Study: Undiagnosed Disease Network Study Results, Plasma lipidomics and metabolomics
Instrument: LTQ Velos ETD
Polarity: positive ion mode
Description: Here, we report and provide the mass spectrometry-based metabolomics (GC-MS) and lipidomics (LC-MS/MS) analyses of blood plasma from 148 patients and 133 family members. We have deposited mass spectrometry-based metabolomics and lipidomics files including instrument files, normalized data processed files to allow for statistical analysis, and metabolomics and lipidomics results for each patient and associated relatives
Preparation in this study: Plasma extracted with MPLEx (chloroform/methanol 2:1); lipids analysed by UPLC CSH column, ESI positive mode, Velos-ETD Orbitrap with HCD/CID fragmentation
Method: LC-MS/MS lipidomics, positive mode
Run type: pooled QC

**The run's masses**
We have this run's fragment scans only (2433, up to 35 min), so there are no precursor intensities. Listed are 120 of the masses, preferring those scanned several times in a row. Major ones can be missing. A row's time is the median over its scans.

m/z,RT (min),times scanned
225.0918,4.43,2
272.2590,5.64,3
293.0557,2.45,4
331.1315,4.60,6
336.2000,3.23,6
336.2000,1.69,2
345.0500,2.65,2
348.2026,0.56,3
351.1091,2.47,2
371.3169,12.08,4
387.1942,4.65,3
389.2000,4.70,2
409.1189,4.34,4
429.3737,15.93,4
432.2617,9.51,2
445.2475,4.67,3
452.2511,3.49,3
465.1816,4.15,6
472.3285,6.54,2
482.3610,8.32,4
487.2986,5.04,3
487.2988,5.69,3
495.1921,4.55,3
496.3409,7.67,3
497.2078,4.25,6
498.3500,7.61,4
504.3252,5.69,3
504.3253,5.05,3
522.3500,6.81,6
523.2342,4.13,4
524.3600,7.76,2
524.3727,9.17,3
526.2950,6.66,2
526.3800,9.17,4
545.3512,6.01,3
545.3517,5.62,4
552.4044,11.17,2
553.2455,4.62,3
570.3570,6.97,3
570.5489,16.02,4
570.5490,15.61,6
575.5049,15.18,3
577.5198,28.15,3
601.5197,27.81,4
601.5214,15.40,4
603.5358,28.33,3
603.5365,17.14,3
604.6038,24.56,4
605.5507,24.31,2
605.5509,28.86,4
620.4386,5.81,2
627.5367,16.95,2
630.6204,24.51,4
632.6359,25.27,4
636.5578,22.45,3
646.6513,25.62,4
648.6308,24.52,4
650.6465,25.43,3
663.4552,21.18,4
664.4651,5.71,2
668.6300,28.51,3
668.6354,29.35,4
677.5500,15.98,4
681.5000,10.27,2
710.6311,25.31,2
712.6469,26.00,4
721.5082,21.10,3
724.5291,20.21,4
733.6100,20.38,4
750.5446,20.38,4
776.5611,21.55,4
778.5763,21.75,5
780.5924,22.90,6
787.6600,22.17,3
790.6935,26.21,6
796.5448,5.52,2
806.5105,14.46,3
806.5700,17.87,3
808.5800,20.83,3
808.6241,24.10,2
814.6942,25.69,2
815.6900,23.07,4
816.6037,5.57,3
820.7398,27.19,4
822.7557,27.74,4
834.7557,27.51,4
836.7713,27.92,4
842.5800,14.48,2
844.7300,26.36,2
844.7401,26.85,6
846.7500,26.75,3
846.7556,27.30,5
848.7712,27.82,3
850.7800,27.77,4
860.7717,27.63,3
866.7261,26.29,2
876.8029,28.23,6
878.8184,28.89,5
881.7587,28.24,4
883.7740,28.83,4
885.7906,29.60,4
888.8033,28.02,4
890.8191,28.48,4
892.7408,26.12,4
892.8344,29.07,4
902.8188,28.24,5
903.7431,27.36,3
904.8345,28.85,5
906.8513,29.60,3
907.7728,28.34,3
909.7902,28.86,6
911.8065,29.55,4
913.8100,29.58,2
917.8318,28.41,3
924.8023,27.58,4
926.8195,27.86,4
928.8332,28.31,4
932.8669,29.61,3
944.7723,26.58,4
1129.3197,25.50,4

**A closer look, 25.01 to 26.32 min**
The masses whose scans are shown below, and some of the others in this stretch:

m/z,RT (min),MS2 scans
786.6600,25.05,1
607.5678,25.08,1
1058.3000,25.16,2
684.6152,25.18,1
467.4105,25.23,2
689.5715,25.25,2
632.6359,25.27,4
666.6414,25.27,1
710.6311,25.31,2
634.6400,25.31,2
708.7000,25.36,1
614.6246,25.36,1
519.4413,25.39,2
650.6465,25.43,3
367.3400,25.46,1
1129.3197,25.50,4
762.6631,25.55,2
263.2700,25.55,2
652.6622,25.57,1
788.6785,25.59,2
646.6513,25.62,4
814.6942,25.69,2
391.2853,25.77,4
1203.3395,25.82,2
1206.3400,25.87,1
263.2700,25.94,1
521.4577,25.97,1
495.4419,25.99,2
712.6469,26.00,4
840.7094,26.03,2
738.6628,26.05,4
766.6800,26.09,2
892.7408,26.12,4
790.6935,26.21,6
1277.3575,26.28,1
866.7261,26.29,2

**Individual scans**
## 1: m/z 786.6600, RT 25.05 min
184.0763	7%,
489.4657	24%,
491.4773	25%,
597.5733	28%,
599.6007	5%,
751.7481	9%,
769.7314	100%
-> Best ion formula, uncertain: C49H88NO6+. This scan alone may not settle the call. Some main peaks are unassigned, so the spectrum may be mixed.

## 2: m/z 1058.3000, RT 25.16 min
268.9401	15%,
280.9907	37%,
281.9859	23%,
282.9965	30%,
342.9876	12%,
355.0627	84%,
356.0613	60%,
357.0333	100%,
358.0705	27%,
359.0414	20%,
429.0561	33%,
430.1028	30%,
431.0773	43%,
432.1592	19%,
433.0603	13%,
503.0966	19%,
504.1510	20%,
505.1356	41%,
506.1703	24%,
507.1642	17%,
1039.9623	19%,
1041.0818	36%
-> Reads as siloxane background ion. This scan alone may not settle the call.

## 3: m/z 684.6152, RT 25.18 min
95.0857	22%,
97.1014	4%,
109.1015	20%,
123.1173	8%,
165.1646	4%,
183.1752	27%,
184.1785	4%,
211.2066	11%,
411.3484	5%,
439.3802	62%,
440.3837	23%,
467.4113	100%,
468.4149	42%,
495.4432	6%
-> Level 3: TG 38:0 | C41H78O6 | [M+NH4]+.
Peak assignments:
  95.0857 = C7H11+
  97.1014 = C7H13+
  109.1015 = C8H13+
  123.1173 = C9H15+
  183.1752 = C12H23O+
  211.2066 = C14H27O+
  411.3484 = C25H47O4+
  439.3802 = C27H51O4+
  467.4113 = C29H55O4+
  495.4432 = C31H59O4+

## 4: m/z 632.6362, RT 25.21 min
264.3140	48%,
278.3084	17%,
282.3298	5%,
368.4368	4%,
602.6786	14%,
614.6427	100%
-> Reads as inorganic or metal-containing ion.

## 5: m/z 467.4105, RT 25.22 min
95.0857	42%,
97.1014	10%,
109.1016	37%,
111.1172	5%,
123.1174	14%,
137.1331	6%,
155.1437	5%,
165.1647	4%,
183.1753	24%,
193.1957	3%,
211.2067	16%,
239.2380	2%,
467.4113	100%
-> Best ion formula, uncertain: C29H55O4+. Likely class: Glycerolipids.
Peak assignments:
  95.0857 = C7H11+
  97.1014 = C7H13+
  109.1016 = C8H13+
  111.1172 = C8H15+
  123.1174 = C9H15+
  137.1331 = C10H17+
  155.1437 = C10H19O+
  165.1647 = C12H21+
  183.1753 = C12H23O+
  193.1957 = C14H25+
  211.2067 = C14H27O+
  239.2380 = C16H31O+
  467.4113 = C29H55O4+ precursor

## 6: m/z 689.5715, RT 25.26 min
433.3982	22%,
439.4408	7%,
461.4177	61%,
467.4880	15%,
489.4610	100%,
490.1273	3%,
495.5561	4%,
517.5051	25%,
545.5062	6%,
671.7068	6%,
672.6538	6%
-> Elutes with scan 3, and together they fit one molecule, C41H78O6, as [M+NH4]+ there and [M+Na]+ here. The ion is then C41H78NaO6+.

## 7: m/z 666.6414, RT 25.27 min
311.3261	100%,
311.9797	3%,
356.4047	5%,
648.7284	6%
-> Best ion formula, uncertain: C42H84NO4+. This scan alone may not settle the call. Some main peaks are unassigned, so the spectrum may be mixed.

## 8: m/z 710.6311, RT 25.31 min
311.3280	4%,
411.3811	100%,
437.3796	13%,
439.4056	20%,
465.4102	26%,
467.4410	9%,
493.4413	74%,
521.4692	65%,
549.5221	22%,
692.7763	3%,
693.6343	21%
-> Ion formula C43H84NO6+; adduct and structure open. This scan alone may not settle the call.

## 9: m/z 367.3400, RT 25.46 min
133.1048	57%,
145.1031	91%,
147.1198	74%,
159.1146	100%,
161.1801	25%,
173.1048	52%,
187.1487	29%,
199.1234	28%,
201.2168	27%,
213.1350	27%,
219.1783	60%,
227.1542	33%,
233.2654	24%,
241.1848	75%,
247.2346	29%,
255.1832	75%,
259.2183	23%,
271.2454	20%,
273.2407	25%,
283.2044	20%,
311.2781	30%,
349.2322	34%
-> Mass differences fit C4H8 to 311.2781.

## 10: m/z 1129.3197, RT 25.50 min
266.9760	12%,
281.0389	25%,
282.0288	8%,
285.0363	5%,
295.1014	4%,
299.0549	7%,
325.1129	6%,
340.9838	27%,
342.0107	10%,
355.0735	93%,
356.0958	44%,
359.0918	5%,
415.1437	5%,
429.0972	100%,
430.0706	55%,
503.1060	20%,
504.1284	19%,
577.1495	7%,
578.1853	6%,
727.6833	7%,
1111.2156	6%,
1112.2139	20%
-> Reads as siloxane background ion. This scan alone may not settle the call.

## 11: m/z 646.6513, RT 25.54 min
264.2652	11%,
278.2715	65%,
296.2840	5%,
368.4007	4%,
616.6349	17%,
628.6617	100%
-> Best ion formula, uncertain: C43H84NO2+. This scan alone may not settle the call. Some main peaks are unassigned, so the spectrum may be mixed.

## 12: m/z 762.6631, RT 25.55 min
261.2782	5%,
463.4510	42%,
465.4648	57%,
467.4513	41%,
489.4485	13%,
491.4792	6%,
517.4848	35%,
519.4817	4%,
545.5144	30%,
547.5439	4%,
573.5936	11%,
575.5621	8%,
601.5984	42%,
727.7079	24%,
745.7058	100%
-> Ion formula C47H88NO6+; adduct and structure open. This scan alone may not settle the call.

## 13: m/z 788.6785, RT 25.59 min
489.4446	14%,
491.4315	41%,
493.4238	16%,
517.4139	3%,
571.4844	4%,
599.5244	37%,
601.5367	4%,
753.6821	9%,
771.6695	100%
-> Best ion formula, uncertain: C49H90NO6+. This scan alone may not settle the call.

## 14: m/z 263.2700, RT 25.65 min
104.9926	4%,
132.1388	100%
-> Best ion formula, uncertain: C14H35N2O2+.
Peak assignments:
  132.1388 = C7H18NO+

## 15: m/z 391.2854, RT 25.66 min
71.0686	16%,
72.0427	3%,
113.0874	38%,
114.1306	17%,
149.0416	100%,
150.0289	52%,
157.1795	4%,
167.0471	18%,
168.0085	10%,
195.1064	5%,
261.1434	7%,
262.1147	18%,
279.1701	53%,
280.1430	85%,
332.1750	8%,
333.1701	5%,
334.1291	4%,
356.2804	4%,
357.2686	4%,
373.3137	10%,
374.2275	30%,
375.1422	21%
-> Best ion formula, uncertain: C24H39O4+. This scan alone may not settle the call. Some main peaks are unassigned, so the spectrum may be mixed.

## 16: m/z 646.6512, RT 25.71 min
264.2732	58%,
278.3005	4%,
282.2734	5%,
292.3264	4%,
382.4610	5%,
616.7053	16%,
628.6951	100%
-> Ion formula C43H84NO2+; adduct and structure open. This scan alone may not settle the call. Some main peaks are unassigned, so the spectrum may be mixed.

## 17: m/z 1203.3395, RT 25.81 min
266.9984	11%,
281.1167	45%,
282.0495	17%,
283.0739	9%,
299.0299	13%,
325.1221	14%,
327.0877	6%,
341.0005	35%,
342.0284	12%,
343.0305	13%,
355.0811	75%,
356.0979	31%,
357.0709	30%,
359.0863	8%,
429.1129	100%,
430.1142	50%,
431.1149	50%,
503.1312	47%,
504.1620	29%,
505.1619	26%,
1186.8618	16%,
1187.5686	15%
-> Reads as siloxane background ion. This scan alone may not settle the call.

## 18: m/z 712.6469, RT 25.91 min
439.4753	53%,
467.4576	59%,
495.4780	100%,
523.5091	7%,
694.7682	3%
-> Best ion formula, uncertain: C43H86NO6+.
Peak assignments:
  495.4780 = C32H63O3+
  523.5091 = C34H67O3+

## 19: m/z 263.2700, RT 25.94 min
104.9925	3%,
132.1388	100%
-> Best ion formula, uncertain: C14H35N2O2+.
Peak assignments:
  132.1388 = C7H18NO+

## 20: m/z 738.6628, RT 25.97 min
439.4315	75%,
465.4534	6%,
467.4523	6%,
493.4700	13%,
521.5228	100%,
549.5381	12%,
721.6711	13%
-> Ion formula C45H88NO6+; adduct and structure open. This scan alone may not settle the call. Some main peaks are unassigned, so the spectrum may be mixed.

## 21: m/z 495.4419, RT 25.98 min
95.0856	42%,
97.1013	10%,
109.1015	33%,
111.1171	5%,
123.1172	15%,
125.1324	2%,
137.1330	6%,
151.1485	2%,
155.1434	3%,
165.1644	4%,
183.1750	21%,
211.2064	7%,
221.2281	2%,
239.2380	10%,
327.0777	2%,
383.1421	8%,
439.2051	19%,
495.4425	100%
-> Best ion formula, uncertain: C31H59O4+.
Peak assignments:
  95.0856 = C7H11+
  97.1013 = C7H13+
  109.1015 = C8H13+
  111.1171 = C8H15+
  123.1172 = C9H15+
  137.1330 = C10H17+
  151.1485 = C11H19+
  155.1434 = C10H19O+
  165.1644 = C12H21+
  183.1750 = C12H23O+
  211.2064 = C14H27O+
  221.2281 = C16H29+
  239.2380 = C16H31O+
  495.4425 = C31H59O4+ precursor

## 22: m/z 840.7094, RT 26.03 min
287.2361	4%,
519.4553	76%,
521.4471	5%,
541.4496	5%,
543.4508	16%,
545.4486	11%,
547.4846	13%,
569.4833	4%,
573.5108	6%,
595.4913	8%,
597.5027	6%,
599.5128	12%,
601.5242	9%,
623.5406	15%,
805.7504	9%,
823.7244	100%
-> Ion formula C53H94NO6+; adduct and structure open. This scan alone may not settle the call.
Peak assignments:
  519.4553 = C37H59O+
  541.4496 = C32H61O6+
  573.5108 = C34H69O6+
  623.5406 = C42H71O3+

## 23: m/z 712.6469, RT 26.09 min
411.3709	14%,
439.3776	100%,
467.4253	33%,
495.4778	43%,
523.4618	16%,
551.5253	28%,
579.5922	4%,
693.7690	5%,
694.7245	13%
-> Best ion formula, uncertain: C43H86NO6+.
Peak assignments:
  439.3776 = C27H51O4+
  495.4778 = C32H63O3+

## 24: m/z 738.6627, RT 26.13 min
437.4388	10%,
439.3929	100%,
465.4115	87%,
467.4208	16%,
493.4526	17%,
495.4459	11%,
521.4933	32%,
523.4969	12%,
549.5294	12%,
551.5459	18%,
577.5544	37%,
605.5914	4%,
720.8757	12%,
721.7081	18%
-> Best ion formula, uncertain: C45H88NO6+.

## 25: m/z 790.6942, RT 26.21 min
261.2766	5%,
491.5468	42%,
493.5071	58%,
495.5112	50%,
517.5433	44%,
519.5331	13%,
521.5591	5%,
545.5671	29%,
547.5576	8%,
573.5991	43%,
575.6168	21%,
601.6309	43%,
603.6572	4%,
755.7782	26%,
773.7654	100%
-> Best ion formula, uncertain: C49H92NO6+. This scan alone may not settle the call.

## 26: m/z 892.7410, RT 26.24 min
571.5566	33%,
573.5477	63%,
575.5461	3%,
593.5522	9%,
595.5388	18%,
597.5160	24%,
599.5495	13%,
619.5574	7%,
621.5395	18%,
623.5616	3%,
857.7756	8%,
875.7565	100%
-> Best ion formula, uncertain: C57H98NO6+.

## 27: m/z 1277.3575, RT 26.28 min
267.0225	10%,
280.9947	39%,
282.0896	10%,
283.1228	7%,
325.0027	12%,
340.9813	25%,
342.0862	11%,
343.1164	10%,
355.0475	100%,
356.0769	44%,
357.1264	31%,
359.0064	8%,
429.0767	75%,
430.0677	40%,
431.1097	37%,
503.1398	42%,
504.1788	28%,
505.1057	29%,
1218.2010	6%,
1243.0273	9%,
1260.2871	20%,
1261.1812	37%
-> Reads as siloxane background ion. This scan alone may not settle the call.

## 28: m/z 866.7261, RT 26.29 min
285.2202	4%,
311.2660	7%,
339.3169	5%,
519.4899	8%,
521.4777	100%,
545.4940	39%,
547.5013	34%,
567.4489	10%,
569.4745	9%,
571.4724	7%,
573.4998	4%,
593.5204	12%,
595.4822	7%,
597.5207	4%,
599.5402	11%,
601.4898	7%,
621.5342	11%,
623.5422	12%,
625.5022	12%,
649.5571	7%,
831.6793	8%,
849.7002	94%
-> Ion formula C55H96NO6+; adduct and structure open. Likely class: Glycerolipids.
Peak assignments:
  545.4940 = C36H65O3+
  571.4724 = C37H63O4+
  593.5204 = C40H67NO2+•
  599.5402 = C40H71O3+
  621.5342 = C38H71NO5+•
  623.5422 = C42H71O3+
  649.5571 = C44H73O3+
  849.7002 = C55H93O6+ (NH3 lost)

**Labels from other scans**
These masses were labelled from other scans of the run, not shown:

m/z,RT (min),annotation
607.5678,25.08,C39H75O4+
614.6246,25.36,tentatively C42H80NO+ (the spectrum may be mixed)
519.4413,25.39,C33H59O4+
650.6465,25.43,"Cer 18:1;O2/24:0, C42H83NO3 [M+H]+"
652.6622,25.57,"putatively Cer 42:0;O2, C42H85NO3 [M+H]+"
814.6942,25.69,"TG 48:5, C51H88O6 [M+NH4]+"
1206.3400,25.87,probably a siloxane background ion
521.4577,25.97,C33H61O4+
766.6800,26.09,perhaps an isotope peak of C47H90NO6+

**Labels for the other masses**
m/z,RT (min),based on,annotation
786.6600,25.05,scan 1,tentatively C49H88NO6+ (the spectrum may be mixed)
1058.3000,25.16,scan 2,probably a siloxane background ion
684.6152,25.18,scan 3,"TG 38:0, C41H78O6 [M+NH4]+"
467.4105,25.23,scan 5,tentatively C29H55O4+
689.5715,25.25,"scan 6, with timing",probably [M+Na]+ of the molecule that gives 684.6152 (TG 38:0)
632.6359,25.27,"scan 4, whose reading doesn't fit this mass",unlabelled
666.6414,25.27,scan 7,tentatively C42H84NO4+ (the spectrum may be mixed)
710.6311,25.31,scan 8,probably C43H84NO6+
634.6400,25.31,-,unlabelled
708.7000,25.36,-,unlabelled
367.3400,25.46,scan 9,unlabelled
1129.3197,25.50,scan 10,probably a siloxane background ion
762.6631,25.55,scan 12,probably C47H88NO6+
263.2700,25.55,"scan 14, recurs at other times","tentatively C14H35N2O2+ (perhaps background, or a peak's tail)"
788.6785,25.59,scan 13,tentatively C49H90NO6+
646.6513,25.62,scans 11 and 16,tentatively C43H84NO2+ (the spectrum may be mixed)
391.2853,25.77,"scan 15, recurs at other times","tentatively C24H39O4+ (the spectrum may be mixed) (perhaps background, or a peak's tail)"
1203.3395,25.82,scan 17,probably a siloxane background ion
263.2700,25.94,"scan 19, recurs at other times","tentatively C14H35N2O2+ (perhaps background, or a peak's tail)"
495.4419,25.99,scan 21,tentatively C31H59O4+
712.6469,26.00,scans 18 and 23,tentatively C43H86NO6+
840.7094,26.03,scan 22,probably C53H94NO6+
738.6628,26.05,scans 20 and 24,probably C45H88NO6+ (the spectrum may be mixed)
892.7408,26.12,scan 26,tentatively C57H98NO6+
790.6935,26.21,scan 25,tentatively C49H92NO6+
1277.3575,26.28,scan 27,probably a siloxane background ion
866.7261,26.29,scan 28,C55H96NO6+

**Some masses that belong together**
- At 25.18 min, 2 masses probably come from one molecule, TG 38:0 (C41H78O6): 684.6152 [M+NH4]+ and 689.5715 [M+Na]+.